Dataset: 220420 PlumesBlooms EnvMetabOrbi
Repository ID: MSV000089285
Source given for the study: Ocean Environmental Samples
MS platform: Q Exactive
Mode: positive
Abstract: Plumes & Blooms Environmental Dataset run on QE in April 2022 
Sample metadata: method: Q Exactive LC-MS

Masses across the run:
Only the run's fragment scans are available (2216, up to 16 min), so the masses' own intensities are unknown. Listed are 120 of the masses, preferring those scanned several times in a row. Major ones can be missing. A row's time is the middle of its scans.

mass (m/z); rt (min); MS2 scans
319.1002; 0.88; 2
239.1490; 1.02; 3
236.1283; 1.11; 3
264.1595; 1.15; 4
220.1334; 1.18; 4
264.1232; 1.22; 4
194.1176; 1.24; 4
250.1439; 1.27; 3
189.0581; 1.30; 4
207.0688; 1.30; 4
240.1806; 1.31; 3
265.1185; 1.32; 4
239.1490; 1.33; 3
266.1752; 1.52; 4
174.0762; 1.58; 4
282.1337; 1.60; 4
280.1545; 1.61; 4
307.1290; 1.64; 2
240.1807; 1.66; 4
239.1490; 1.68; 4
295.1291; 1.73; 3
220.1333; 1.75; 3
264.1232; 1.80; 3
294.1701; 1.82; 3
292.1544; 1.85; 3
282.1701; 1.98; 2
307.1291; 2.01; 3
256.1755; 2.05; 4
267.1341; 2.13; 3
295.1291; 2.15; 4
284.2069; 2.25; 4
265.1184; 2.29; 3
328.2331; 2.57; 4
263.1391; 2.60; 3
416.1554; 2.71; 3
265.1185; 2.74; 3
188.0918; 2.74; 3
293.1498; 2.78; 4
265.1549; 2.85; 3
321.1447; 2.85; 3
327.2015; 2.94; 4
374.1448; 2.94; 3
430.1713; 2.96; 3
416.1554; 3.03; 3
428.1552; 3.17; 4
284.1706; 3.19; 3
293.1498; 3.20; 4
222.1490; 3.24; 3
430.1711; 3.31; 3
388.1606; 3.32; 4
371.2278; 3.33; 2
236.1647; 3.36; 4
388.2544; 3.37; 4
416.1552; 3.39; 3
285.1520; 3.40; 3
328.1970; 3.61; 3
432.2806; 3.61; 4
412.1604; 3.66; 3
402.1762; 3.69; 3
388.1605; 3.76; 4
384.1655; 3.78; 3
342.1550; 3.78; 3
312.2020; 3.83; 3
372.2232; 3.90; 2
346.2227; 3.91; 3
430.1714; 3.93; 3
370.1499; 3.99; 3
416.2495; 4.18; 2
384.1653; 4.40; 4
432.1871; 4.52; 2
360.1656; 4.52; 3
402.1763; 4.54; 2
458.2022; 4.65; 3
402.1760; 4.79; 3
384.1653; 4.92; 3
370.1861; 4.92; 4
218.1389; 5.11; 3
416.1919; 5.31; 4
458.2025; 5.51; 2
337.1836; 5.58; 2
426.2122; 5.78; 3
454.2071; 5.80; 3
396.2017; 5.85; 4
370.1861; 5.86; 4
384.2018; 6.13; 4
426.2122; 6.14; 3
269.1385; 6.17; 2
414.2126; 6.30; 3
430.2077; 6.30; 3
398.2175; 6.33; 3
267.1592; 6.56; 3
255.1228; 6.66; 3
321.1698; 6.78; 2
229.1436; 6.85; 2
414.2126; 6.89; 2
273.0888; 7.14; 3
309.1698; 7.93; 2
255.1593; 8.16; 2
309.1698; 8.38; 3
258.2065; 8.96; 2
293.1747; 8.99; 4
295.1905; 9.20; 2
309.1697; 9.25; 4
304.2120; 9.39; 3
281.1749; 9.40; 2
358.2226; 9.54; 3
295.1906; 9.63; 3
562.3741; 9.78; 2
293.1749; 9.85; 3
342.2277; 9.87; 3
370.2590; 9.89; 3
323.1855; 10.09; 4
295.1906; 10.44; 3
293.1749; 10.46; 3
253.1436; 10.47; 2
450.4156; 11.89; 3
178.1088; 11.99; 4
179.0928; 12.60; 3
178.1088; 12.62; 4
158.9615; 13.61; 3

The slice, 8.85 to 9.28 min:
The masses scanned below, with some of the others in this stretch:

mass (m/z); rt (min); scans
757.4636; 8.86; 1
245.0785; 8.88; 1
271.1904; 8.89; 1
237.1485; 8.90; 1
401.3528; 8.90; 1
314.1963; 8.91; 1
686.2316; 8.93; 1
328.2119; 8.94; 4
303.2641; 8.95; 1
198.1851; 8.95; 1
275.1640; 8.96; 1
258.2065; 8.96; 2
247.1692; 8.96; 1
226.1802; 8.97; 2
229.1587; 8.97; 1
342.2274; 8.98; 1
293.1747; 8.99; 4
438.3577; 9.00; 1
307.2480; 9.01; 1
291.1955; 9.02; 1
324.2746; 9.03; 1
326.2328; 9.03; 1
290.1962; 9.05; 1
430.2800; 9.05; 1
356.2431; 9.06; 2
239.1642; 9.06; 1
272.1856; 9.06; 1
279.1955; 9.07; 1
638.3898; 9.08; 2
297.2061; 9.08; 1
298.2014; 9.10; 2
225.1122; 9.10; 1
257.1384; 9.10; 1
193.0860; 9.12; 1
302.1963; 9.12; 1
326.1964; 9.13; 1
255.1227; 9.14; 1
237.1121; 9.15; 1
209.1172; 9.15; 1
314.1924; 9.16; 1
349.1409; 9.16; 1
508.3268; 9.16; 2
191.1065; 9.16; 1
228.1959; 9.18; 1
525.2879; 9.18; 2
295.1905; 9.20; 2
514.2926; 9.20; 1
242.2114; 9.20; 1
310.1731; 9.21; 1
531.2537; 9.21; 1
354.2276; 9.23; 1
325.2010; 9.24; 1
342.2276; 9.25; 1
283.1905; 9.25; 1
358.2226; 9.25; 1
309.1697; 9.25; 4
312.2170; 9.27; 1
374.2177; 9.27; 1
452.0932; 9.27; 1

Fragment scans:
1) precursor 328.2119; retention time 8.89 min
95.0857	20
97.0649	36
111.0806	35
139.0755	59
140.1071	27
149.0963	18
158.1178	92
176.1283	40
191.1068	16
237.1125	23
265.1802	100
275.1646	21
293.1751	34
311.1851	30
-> The ion is C17H30NO5+.
Peak assignments:
- m/z 95.0857 C7H11+
- m/z 97.0649 C6H9O+
- m/z 111.0806 C7H11O+
- m/z 139.0755 C8H11O2+
- m/z 149.0963 C10H13O+
- m/z 158.1178 C8H16NO2+
- m/z 176.1283 C8H18NO3+
- m/z 265.1802 C16H25O3+ (loss of CH5NO2)
- m/z 275.1646 C17H23O3+ (loss of 2 H2O + NH3)
- m/z 293.1751 C17H25O4+ (loss of H2O + NH3)
- m/z 311.1851 C17H27O5+ (loss of NH3)

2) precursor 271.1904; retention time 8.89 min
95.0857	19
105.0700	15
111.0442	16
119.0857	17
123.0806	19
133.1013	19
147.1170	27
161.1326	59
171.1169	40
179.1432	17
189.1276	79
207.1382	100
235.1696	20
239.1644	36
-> Ion C15H27O4+, likely [M+H]+ of C15H26O4; structure open. Likely class: Fatty Acyls.
Possible structures for C15H26O4 [M+H]+ (probability):
- COC(=O)CCC=CCCCCCCCC(=O)OC (in silico): 0.06
- dimethyl 6-methylidenedodecanedioate, C=C(CCCCCC(=O)OC)CCCCC(=O)OC: 0.05
- none of these: 0.89
Peak assignments:
- m/z 95.0857 C7H11+
- m/z 105.0700 C8H9+
- m/z 111.0442 C6H7O2+
- m/z 119.0857 C9H11+
- m/z 123.0806 C8H11O+
- m/z 133.1013 C10H13+
- m/z 147.1170 C11H15+
- m/z 161.1326 C12H17+
- m/z 171.1169 C13H15+
- m/z 179.1432 C12H19O+ (loss of C3H8O3)
- m/z 189.1276 C13H17O+
- m/z 207.1382 C13H19O2+
- m/z 235.1696 C15H23O2+ (loss of 2 H2O)
- m/z 239.1644 C14H23O3+ (loss of CH4O)

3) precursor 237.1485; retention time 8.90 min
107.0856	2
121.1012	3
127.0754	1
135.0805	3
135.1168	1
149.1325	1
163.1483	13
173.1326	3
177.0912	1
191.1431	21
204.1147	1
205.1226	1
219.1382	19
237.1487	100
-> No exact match. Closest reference: Terrecyclic Acid, C=C1C(=O)CC2C3CCC(C(=O)O)C12CC3(C)C ([M+H]+ 249.1485), shifted by -12.0000 (-C). Likely C14H20O3, observed as [M+H]+. Treat the relationship as a lead only.
Peak assignments:
- m/z 107.0856 C8H11+
- m/z 121.1012 C9H13+
- m/z 135.0805 C9H11O+
- m/z 135.1168 C10H15+
- m/z 149.1325 C11H17+ (loss of C3H4O3)
- m/z 163.1483 C12H19+ (loss of C2H2O3)
- m/z 173.1326 C13H17+ (loss of CH2O2 + H2O)
- m/z 177.0912 C11H13O2+ (loss of C3H8O)
- m/z 191.1431 C13H19O+ (loss of CH2O2)
- m/z 219.1382 C14H19O2+ (loss of H2O)
- m/z 237.1487 C14H21O3+ (precursor)

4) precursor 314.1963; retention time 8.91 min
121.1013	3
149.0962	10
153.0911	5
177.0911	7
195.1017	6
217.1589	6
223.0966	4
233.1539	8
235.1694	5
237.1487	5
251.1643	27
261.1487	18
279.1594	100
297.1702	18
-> Ion C16H28NO5+, likely [M+NH4]+ of C16H24O5; structure open.
Peak assignments:
- m/z 149.0962 C10H13O+
- m/z 153.0911 C9H13O2+
- m/z 195.1017 C11H15O3+
- m/z 217.1589 C15H21O+
- m/z 233.1539 C15H21O2+
- m/z 235.1694 C15H23O2+ (loss of CH5NO3)
- m/z 237.1487 C14H21O3+ (loss of C2H7NO2)
- m/z 251.1643 C15H23O3+ (loss of CH5NO2)
- m/z 261.1487 C16H21O3+ (loss of 2 H2O + NH3)
- m/z 279.1594 C16H23O4+ (loss of H2O + NH3)
- m/z 297.1702 C16H25O5+ (loss of NH3)

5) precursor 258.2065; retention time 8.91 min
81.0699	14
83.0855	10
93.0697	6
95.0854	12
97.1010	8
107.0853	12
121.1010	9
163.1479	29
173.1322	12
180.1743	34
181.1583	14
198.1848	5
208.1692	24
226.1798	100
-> The ion is C14H28NO3+. Likely class: Fatty Acyls.
Peak assignments:
- m/z 81.0699 C6H9+
- m/z 83.0855 C6H11+
- m/z 93.0697 C7H9+
- m/z 95.0854 C7H11+
- m/z 97.1010 C7H13+
- m/z 107.0853 C8H11+
- m/z 121.1010 C9H13+
- m/z 163.1479 C12H19+
- m/z 173.1322 C13H17+
- m/z 180.1743 C12H22N+ (loss of C2H6O3)
- m/z 181.1583 C12H21O+ (loss of C2H7NO2)
- m/z 198.1848 C12H24NO+ (loss of C2H4O2)
- m/z 208.1692 C13H22NO+
- m/z 226.1798 C13H24NO2+ (loss of CH4O)

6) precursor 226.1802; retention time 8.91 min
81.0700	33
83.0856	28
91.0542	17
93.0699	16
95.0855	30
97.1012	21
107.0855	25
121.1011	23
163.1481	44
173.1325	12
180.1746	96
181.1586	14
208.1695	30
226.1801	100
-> Level 3: related to the [M+H-H2O]+ ion of Brassylic acid, O=C(O)CCCCCCCCCCCC(=O)O, with +HN -O (-0.9840 Da). Ion formula C13H24NO2+. Suggests O replaced by NH (such as acid to amide). The formula is firmer than the structure.
Peak assignments:
- m/z 81.0700 C6H9+
- m/z 83.0856 C6H11+
- m/z 91.0542 C7H7+
- m/z 93.0699 C7H9+
- m/z 95.0855 C7H11+
- m/z 97.1012 C7H13+
- m/z 107.0855 C8H11+
- m/z 121.1011 C9H13+
- m/z 163.1481 C12H19+ (loss of CH5NO2)
- m/z 173.1325 C13H17+ (loss of 2 H2O + NH3)
- m/z 180.1746 C12H22N+ (loss of CH2O2)
- m/z 181.1586 C12H21O+ (loss of CH3NO)
- m/z 208.1695 C13H22NO+ (loss of H2O)
- m/z 226.1801 C13H24NO2+ (precursor)

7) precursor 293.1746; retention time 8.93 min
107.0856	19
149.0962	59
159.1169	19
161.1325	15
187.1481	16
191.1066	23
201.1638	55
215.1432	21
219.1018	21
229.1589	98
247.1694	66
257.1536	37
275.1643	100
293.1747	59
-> The ion is C17H25O4+.
Peak assignments:
- m/z 107.0856 C8H11+
- m/z 149.0962 C10H13O+
- m/z 159.1169 C12H15+
- m/z 161.1325 C12H17+
- m/z 187.1481 C14H19+
- m/z 191.1066 C12H15O2+
- m/z 201.1638 C15H21+ (loss of C2H4O4)
- m/z 215.1432 C15H19O+ (loss of C2H6O3)
- m/z 219.1018 C13H15O3+ (loss of C4H10O)
- m/z 229.1589 C16H21O+ (loss of CH2O2 + H2O)
- m/z 247.1694 C16H23O2+ (loss of CH2O2)
- m/z 257.1536 C17H21O2+ (loss of 2 H2O)
- m/z 275.1643 C17H23O3+ (loss of H2O)
- m/z 293.1747 C17H25O4+ (precursor)

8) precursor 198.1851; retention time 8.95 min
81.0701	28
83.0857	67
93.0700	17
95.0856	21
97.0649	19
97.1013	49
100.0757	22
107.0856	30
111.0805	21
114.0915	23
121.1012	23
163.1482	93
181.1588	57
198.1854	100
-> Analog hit: 3-hydroxylauric acid | CCCCCCCCCC(O)CC(=O)O | [M+H-H2O]+ | delta -0.9840 | +HN -O. Ion formula C12H24NO+. Most simply O replaced by NH (such as acid to amide), position undetermined.
Peak assignments:
- m/z 81.0701 C6H9+
- m/z 83.0857 C6H11+
- m/z 93.0700 C7H9+
- m/z 95.0856 C7H11+
- m/z 97.0649 C6H9O+
- m/z 97.1013 C7H13+
- m/z 100.0757 C5H10NO+ (loss of C7H14)
- m/z 107.0856 C8H11+
- m/z 111.0805 C7H11O+ (loss of C5H13N)
- m/z 114.0915 C6H12NO+ (loss of C6H12)
- m/z 121.1012 C9H13+
- m/z 163.1482 C12H19+ (loss of H2O + NH3)
- m/z 181.1588 C12H21O+ (loss of NH3)
- m/z 198.1854 C12H24NO+ (precursor)

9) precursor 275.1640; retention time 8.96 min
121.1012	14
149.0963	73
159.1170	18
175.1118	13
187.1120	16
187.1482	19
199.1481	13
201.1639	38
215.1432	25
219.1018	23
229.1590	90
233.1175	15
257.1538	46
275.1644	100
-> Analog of Terrecyclic Acid (C=C1C(=O)CC2C3CCC(C(=O)O)C12CC3(C)C); mass difference +26.0157, +C2H2. Ion C17H23O3+, neutral C17H22O3. The formula is firmer than the structure.
Peak assignments:
- m/z 121.1012 C9H13+
- m/z 149.0963 C10H13O+
- m/z 159.1170 C12H15+
- m/z 175.1118 C12H15O+
- m/z 187.1120 C13H15O+ (loss of C4H8O2)
- m/z 187.1482 C14H19+ (loss of C3H4O3)
- m/z 201.1639 C15H21+ (loss of C2H2O3)
- m/z 215.1432 C15H19O+ (loss of C2H4O2)
- m/z 219.1018 C13H15O3+ (loss of C4H8)
- m/z 229.1590 C16H21O+ (loss of CH2O2)
- m/z 257.1538 C17H21O2+ (loss of H2O)
- m/z 275.1644 C17H23O3+ (precursor)

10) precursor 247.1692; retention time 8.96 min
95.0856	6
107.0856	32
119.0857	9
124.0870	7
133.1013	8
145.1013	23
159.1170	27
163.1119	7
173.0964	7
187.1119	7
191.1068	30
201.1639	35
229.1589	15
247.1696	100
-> The ion is C16H23O2+.
Peak assignments:
- m/z 95.0856 C7H11+
- m/z 107.0856 C8H11+
- m/z 119.0857 C9H11+
- m/z 133.1013 C10H13+
- m/z 145.1013 C11H13+
- m/z 159.1170 C12H15+ (loss of C4H8O2)
- m/z 163.1119 C11H15O+ (loss of C5H8O)
- m/z 173.0964 C12H13O+ (loss of C4H10O)
- m/z 187.1119 C13H15O+ (loss of C3H8O)
- m/z 191.1068 C12H15O2+ (loss of C4H8)
- m/z 201.1639 C15H21+ (loss of CH2O2)
- m/z 229.1589 C16H21O+ (loss of H2O)
- m/z 247.1696 C16H23O2+ (precursor)

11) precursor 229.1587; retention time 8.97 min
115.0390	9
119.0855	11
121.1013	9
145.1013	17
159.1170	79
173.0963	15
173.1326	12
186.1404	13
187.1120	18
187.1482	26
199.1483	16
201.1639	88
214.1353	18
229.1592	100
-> The ion is C16H21O+.
Peak assignments:
- m/z 119.0855 C9H11+
- m/z 121.1013 C9H13+
- m/z 145.1013 C11H13+ (loss of C5H8O)
- m/z 159.1170 C12H15+ (loss of C4H6O)
- m/z 173.0963 C12H13O+ (loss of C4H8)
- m/z 173.1326 C13H17+ (loss of C3H4O)
- m/z 186.1404 C14H18+•
- m/z 187.1120 C13H15O+ (loss of C3H6)
- m/z 187.1482 C14H19+ (loss of C2H2O)
- m/z 199.1483 C15H19+ (loss of CH2O)
- m/z 201.1639 C15H21+ (loss of CO)
- m/z 214.1353 C15H18O+•
- m/z 229.1592 C16H21O+ (precursor)

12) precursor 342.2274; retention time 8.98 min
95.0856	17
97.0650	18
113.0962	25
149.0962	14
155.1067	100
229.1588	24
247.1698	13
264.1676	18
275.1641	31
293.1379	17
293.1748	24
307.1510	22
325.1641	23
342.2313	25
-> Ion C18H32NO5+, likely [M+NH4]+ of C18H28O5; structure open.
Peak assignments:
- m/z 95.0856 C7H11+
- m/z 97.0650 C6H9O+
- m/z 113.0962 C7H13O+
- m/z 149.0962 C10H13O+
- m/z 155.1067 C9H15O2+
- m/z 229.1588 C16H21O+
- m/z 247.1698 C16H23O2+
- m/z 275.1641 C17H23O3+
- m/z 293.1748 C17H25O4+
- m/z 342.2313 C18H32NO5+ (precursor)

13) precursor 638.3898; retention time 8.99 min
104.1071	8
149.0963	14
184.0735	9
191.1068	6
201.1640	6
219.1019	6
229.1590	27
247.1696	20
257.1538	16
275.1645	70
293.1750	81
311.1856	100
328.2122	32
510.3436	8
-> The ion is C34H56NO10+.
Peak assignments:
- m/z 149.0963 C10H13O+
- m/z 191.1068 C12H15O2+
- m/z 201.1640 C15H21+
- m/z 219.1019 C13H15O3+
- m/z 229.1590 C16H21O+
- m/z 247.1696 C16H23O2+
- m/z 257.1538 C17H21O2+
- m/z 275.1645 C17H23O3+
- m/z 293.1750 C17H25O4+
- m/z 311.1856 C17H27O5+
- m/z 328.2122 C17H30NO5+
- m/z 510.3436 C28H48NO7+

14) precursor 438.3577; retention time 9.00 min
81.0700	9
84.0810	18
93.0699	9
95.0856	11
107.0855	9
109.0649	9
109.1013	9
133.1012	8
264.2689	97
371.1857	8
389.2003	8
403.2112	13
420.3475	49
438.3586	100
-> The ion is C26H48NO4+.
Peak assignments:
- m/z 81.0700 C6H9+
- m/z 84.0810 C5H10N+
- m/z 93.0699 C7H9+
- m/z 95.0856 C7H11+
- m/z 107.0855 C8H11+
- m/z 109.0649 C7H9O+
- m/z 109.1013 C8H13+
- m/z 133.1012 C10H13+
- m/z 264.2689 C18H34N+
- m/z 420.3475 C26H46NO3+ (loss of H2O)
- m/z 438.3586 C26H48NO4+ (precursor)

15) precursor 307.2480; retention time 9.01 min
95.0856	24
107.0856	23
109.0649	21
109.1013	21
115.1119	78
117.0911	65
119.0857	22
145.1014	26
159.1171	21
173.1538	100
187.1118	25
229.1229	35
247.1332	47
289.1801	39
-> Ion C16H35O5+, likely [M+H]+ of C16H34O5; structure open.
Possible structures for C16H34O5 [M+H]+ (probability):
- CCCCOCC(C)OCC(C)OCC(C)OCC(C)O: 0.09
- 2-[2-[2-(2-butoxypropoxy)propoxy]propoxy]propan-1-ol, CCCCOC(C)COC(C)COC(C)COC(C)CO: 0.04
- none of these: 0.87
Peak assignments:
- m/z 95.0856 C7H11+
- m/z 107.0856 C8H11+
- m/z 109.0649 C7H9O+
- m/z 109.1013 C8H13+
- m/z 115.1119 C7H15O+
- m/z 117.0911 C6H13O2+
- m/z 119.0857 C9H11+
- m/z 145.1014 C11H13+
- m/z 159.1171 C12H15+
- m/z 173.1538 C10H21O2+

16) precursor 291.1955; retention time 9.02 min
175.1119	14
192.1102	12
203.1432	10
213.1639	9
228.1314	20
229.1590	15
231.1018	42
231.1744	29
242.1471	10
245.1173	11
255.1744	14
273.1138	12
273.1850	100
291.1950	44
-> Ion C18H27O3+, likely [M+H]+ of C18H26O3; structure open.
Peak assignments:
- m/z 175.1119 C12H15O+
- m/z 203.1432 C14H19O+ (loss of C4H8O2)
- m/z 213.1639 C16H21+ (loss of C2H6O3)
- m/z 229.1590 C16H21O+ (loss of C2H6O2)
- m/z 231.1744 C16H23O+ (loss of C2H4O2)
- m/z 255.1744 C18H23O+ (loss of 2 H2O)
- m/z 273.1850 C18H25O2+ (loss of H2O)
- m/z 291.1950 C18H27O3+ (precursor)

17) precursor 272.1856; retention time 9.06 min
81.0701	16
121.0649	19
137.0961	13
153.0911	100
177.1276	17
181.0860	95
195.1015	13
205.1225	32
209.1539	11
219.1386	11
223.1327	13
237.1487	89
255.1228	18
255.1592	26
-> Ion C14H26NO4+, likely [M+NH4]+ of C14H22O4; structure open.
Peak assignments:
- m/z 81.0701 C6H9+
- m/z 121.0649 C8H9O+
- m/z 137.0961 C9H13O+
- m/z 153.0911 C9H13O2+
- m/z 177.1276 C12H17O+
- m/z 195.1015 C11H15O3+
- m/z 205.1225 C13H17O2+
- m/z 209.1539 C13H21O2+ (loss of CH5NO2)
- m/z 219.1386 C14H19O2+ (loss of 2 H2O + NH3)
- m/z 223.1327 C13H19O3+
- m/z 237.1487 C14H21O3+ (loss of H2O + NH3)
- m/z 255.1592 C14H23O4+ (loss of NH3)

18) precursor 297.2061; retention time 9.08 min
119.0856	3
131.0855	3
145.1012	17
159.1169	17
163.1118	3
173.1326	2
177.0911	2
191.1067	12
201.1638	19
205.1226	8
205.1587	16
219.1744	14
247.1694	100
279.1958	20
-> The ion is C17H29O4+.
Peak assignments:
- m/z 145.1012 C11H13+
- m/z 159.1169 C12H15+
- m/z 201.1638 C15H21+
- m/z 205.1587 C14H21O+ (loss of C3H8O3)
- m/z 219.1744 C15H23O+ (loss of C2H6O3)
- m/z 247.1694 C16H23O2+
- m/z 279.1958 C17H27O3+ (loss of H2O)

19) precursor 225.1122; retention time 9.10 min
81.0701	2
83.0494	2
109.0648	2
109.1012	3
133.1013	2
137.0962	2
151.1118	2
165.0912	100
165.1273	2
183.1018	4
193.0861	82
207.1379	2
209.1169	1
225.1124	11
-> Ion C12H17O4+, likely [M+H]+ of C12H16O4; structure open.
Peak assignments:
- m/z 165.0912 C10H13O2+ (loss of C2H4O2)
- m/z 183.1018 C10H15O3+ (loss of C2H2O)
- m/z 193.0861 C11H13O3+ (loss of CH4O)
- m/z 225.1124 C12H17O4+ (precursor)

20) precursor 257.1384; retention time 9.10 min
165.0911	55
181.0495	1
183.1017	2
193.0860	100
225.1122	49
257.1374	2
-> Ion C13H21O5+, likely [M+H]+ of C13H20O5; structure open.
Peak assignments:
- m/z 165.0911 C10H13O2+ (loss of C3H8O3)
- m/z 193.0860 C11H13O3+
- m/z 225.1122 C12H17O4+ (loss of CH4O)
- m/z 257.1374 C13H21O5+ (precursor)

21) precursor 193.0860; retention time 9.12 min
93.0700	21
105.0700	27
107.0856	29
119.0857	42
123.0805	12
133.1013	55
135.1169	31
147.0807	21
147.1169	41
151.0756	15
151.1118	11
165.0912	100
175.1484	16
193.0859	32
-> The ion is C11H13O3+.
Peak assignments:
- m/z 93.0700 C7H9+
- m/z 105.0700 C8H9+ (loss of C3H4O3)
- m/z 107.0856 C8H11+ (loss of C3H2O3)
- m/z 119.0857 C9H11+ (loss of C2H2O3)
- m/z 123.0805 C8H11O+ (loss of C3H2O2)
- m/z 147.0807 C10H11O+ (loss of CH2O2)
- m/z 151.0756 C9H11O2+ (loss of C2H2O)
- m/z 165.0912 C10H13O2+ (loss of CO)
- m/z 193.0859 C11H13O3+ (precursor)

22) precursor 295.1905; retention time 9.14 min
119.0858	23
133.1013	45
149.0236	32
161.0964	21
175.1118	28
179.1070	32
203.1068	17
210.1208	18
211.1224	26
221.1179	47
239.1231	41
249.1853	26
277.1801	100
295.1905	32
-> Ion C17H27O4+, likely [M+H]+ of C17H26O4; structure open.
Possible structures for C17H26O4 [M+H]+ (probability):
- CC(C)(C)C1=CC(O)(CCC(=O)O)C=C(C(C)(C)C)C1=O: 0.14
- none of these: 0.86
Peak assignments:
- m/z 119.0858 C9H11+
- m/z 133.1013 C10H13+
- m/z 149.0236 C8H5O3+
- m/z 161.0964 C11H13O+
- m/z 175.1118 C12H15O+
- m/z 179.1070 C11H15O2+
- m/z 221.1179 C13H17O3+ (loss of C4H10O)
- m/z 249.1853 C16H25O2+ (loss of CH2O2)
- m/z 277.1801 C17H25O3+ (loss of H2O)
- m/z 295.1905 C17H27O4+ (precursor)

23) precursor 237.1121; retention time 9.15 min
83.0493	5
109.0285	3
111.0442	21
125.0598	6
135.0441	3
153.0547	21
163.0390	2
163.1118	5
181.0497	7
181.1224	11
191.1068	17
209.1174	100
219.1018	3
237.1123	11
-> The ion is C13H17O4+.
Peak assignments:
- m/z 83.0493 C5H7O+
- m/z 111.0442 C6H7O2+
- m/z 125.0598 C7H9O2+
- m/z 153.0547 C8H9O3+ (loss of C5H8O)
- m/z 163.1118 C11H15O+ (loss of C2H2O3)
- m/z 181.0497 C9H9O4+ (loss of C4H8)
- m/z 181.1224 C11H17O2+ (loss of C2O2)
- m/z 191.1068 C12H15O2+ (loss of CH2O2)
- m/z 209.1174 C12H17O3+ (loss of CO)
- m/z 237.1123 C13H17O4+ (precursor)

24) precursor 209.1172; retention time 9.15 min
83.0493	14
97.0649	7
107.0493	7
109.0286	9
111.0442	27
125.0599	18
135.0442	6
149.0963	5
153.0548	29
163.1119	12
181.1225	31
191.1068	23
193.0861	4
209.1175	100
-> The ion is C12H17O3+.
Peak assignments:
- m/z 83.0493 C5H7O+
- m/z 97.0649 C6H9O+
- m/z 107.0493 C7H7O+
- m/z 109.0286 C6H5O2+
- m/z 111.0442 C6H7O2+ (loss of C6H10O)
- m/z 125.0599 C7H9O2+ (loss of C5H8O)
- m/z 135.0442 C8H7O2+ (loss of C4H10O)
- m/z 149.0963 C10H13O+ (loss of C2H4O2)
- m/z 153.0548 C8H9O3+ (loss of C4H8)
- m/z 163.1119 C11H15O+ (loss of CH2O2)
- m/z 181.1225 C11H17O2+ (loss of CO)
- m/z 191.1068 C12H15O2+ (loss of H2O)
- m/z 193.0861 C11H13O3+ (loss of CH4)
- m/z 209.1175 C12H17O3+ (precursor)

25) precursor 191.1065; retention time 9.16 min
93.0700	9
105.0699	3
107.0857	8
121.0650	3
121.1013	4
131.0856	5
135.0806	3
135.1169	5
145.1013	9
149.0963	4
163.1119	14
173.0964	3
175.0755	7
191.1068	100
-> The ion is C12H15O2+.
Peak assignments:
- m/z 93.0700 C7H9+ (loss of C5H6O2)
- m/z 105.0699 C8H9+ (loss of C4H6O2)
- m/z 107.0857 C8H11+ (loss of C4H4O2)
- m/z 121.0650 C8H9O+ (loss of C4H6O)
- m/z 121.1013 C9H13+ (loss of C3H2O2)
- m/z 131.0856 C10H11+ (loss of C2H4O2)
- m/z 135.0806 C9H11O+ (loss of C3H4O)
- m/z 135.1169 C10H15+ (loss of C2O2)
- m/z 145.1013 C11H13+ (loss of CH2O2)
- m/z 149.0963 C10H13O+ (loss of C2H2O)
- m/z 163.1119 C11H15O+ (loss of CO)
- m/z 173.0964 C12H13O+ (loss of H2O)
- m/z 175.0755 C11H11O2+ (loss of CH4)
- m/z 191.1068 C12H15O2+ (precursor)

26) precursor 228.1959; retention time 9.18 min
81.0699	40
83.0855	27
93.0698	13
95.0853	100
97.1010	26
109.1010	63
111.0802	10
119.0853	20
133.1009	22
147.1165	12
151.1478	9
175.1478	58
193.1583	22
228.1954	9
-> The ion is C13H26NO2+. Likely class: Fatty Acyls.
Peak assignments:
- m/z 81.0699 C6H9+
- m/z 83.0855 C6H11+
- m/z 93.0698 C7H9+
- m/z 95.0853 C7H11+
- m/z 97.1010 C7H13+
- m/z 109.1010 C8H13+
- m/z 111.0802 C7H11O+
- m/z 119.0853 C9H11+
- m/z 133.1009 C10H13+
- m/z 147.1165 C11H15+
- m/z 151.1478 C11H19+ (loss of C2H7NO2)
- m/z 175.1478 C13H19+ (loss of 2 H2O + NH3)
- m/z 193.1583 C13H21O+ (loss of H2O + NH3)
- m/z 228.1954 C13H26NO2+ (precursor)

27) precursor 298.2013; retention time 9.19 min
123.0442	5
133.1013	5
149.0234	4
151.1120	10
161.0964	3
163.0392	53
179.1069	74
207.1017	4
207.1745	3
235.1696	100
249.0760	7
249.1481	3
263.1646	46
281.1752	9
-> Ion C16H28NO4+, likely [M+NH4]+ of C16H24O4; structure open.
Peak assignments:
- m/z 123.0442 C7H7O2+
- m/z 133.1013 C10H13+
- m/z 151.1120 C10H15O+
- m/z 163.0392 C9H7O3+
- m/z 179.1069 C11H15O2+
- m/z 235.1696 C15H23O2+ (loss of CH5NO2)
- m/z 263.1646 C16H23O3+ (loss of H2O + NH3)
- m/z 281.1752 C16H25O4+ (loss of NH3)

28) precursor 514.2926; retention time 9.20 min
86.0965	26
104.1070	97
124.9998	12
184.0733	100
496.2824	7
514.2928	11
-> Lipid: LPC 18:5 (C26H44NO7P, [M+H]+). Double-bond position and branching are not determined.
Peak assignments:
- m/z 86.0965 C5H12N+
- m/z 104.1070 C5H14NO+
- m/z 124.9998 C2H6O4P+
- m/z 184.0733 C5H15NO4P+
- m/z 496.2824 C26H43NO6P+ (loss of H2O)
- m/z 514.2928 C26H45NO7P+ (precursor)

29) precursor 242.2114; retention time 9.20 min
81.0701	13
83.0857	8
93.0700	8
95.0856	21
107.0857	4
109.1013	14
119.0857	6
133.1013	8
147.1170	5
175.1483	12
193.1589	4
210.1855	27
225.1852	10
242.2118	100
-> The ion is C14H28NO2+.
Peak assignments:
- m/z 81.0701 C6H9+
- m/z 83.0857 C6H11+
- m/z 93.0700 C7H9+
- m/z 95.0856 C7H11+
- m/z 107.0857 C8H11+
- m/z 109.1013 C8H13+
- m/z 119.0857 C9H11+
- m/z 133.1013 C10H13+
- m/z 147.1170 C11H15+
- m/z 175.1483 C13H19+
- m/z 193.1589 C13H21O+
- m/z 210.1855 C13H24NO+ (loss of CH4O)
- m/z 225.1852 C14H25O2+ (loss of NH3)
- m/z 242.2118 C14H28NO2+ (precursor)

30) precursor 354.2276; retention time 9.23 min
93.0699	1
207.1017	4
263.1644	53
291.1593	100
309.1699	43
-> The ion is C19H32NO5+.
Peak assignments:
- m/z 207.1017 C12H15O3+
- m/z 263.1644 C16H23O3+ (loss of C3H9NO2)
- m/z 291.1593 C17H23O4+
- m/z 309.1699 C17H25O5+ (loss of C2H7N)

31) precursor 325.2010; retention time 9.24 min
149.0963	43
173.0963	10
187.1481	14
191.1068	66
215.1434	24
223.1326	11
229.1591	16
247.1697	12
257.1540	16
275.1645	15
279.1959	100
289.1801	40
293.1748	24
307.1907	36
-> The ion is C18H29O5+.
Peak assignments:
- m/z 149.0963 C10H13O+
- m/z 173.0963 C12H13O+
- m/z 187.1481 C14H19+
- m/z 191.1068 C12H15O2+
- m/z 215.1434 C15H19O+
- m/z 223.1326 C13H19O3+
- m/z 229.1591 C16H21O+
- m/z 247.1697 C16H23O2+ (loss of C2H6O3)
- m/z 257.1540 C17H21O2+
- m/z 275.1645 C17H23O3+
- m/z 279.1959 C17H27O3+ (loss of CH2O2)
- m/z 289.1801 C18H25O3+ (loss of 2 H2O)
- m/z 293.1748 C17H25O4+ (loss of CH4O)
- m/z 307.1907 C18H27O4+ (loss of H2O)

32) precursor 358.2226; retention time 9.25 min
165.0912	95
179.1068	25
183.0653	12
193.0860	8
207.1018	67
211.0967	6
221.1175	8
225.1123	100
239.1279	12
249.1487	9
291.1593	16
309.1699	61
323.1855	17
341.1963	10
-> Ion C18H32NO6+, likely [M+NH4]+ of C18H28O6; structure open.
Peak assignments:
- m/z 165.0912 C10H13O2+
- m/z 179.1068 C11H15O2+
- m/z 183.0653 C9H11O4+
- m/z 193.0860 C11H13O3+
- m/z 211.0967 C11H15O4+
- m/z 225.1123 C12H17O4+
- m/z 239.1279 C13H19O4+
- m/z 249.1487 C15H21O3+
- m/z 291.1593 C17H23O4+
- m/z 309.1699 C17H25O5+
- m/z 323.1855 C18H27O5+ (loss of H2O + NH3)
- m/z 341.1963 C18H29O6+ (loss of NH3)

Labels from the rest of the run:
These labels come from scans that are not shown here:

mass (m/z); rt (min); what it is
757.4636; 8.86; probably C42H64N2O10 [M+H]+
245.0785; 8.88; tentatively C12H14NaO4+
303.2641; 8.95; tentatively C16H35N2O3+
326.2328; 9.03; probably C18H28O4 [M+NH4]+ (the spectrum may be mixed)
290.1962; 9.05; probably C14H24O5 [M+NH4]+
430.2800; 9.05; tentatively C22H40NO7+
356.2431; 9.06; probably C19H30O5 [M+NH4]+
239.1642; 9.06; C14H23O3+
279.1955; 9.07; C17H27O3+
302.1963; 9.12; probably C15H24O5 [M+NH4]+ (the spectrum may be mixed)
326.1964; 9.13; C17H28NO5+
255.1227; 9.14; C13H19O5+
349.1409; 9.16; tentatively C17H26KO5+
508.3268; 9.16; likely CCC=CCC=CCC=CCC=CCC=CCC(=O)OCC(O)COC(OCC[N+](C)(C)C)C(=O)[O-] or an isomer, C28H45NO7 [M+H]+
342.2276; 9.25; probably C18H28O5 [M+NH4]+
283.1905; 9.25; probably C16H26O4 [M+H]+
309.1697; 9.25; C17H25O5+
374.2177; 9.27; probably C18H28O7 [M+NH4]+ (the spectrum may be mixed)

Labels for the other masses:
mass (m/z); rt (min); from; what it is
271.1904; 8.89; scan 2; probably C15H26O4 [M+H]+
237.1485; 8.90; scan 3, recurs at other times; probably C14H20O3 [M+H]+ (perhaps background, or a peak's tail)
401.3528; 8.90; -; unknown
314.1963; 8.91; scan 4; probably C16H24O5 [M+NH4]+
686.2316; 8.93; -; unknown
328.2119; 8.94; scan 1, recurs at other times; C17H30NO5+ (perhaps background, or a peak's tail)
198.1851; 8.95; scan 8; C12H24NO+
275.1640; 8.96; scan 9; C17H23O3+
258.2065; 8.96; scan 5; C14H28NO3+
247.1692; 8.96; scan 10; C16H23O2+
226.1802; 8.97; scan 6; C13H24NO2+
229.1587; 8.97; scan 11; C16H21O+
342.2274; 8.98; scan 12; probably C18H28O5 [M+NH4]+
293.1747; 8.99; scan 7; C17H25O4+
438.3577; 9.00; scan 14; C26H48NO4+
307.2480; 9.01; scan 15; probably C16H34O5 [M+H]+
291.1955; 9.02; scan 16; probably C18H26O3 [M+H]+
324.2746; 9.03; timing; probably [M+NH4]+ of the molecule that gives 307.2480 (C16H34O5)
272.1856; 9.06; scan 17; probably C14H22O4 [M+NH4]+
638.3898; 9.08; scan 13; C34H56NO10+
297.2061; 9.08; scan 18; C17H29O4+
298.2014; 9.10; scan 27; probably C16H24O4 [M+NH4]+
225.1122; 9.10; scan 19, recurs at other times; probably C12H16O4 [M+H]+ (perhaps background, or a peak's tail)
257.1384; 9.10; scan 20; probably C13H20O5 [M+H]+
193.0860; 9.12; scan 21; C11H13O3+
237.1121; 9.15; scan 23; C13H17O4+
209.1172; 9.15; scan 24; C12H17O3+
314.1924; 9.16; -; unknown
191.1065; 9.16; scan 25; C12H15O2+
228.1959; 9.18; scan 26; C13H26NO2+
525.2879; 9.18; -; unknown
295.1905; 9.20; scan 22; probably C17H26O4 [M+H]+
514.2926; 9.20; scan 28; LPC 18:5, C26H44NO7P [M+H]+
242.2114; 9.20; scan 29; C14H28NO2+
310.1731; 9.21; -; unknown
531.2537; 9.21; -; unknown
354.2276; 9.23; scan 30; C19H32NO5+
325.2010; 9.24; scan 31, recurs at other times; C18H29O5+ (perhaps background, or a peak's tail)
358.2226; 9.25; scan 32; probably C18H28O6 [M+NH4]+
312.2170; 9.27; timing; probably [M+NH4]+ of the molecule that gives 295.1905 (C17H26O4)
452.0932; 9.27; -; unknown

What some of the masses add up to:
- At 9.01 min, 2 masses probably come from one molecule, C16H34O5: 307.2480 [M+H]+ and 324.2746 [M+NH4]+.
- At 9.20 min, 2 masses probably come from one molecule, C17H26O4: 295.1905 [M+H]+ and 312.2170 [M+NH4]+.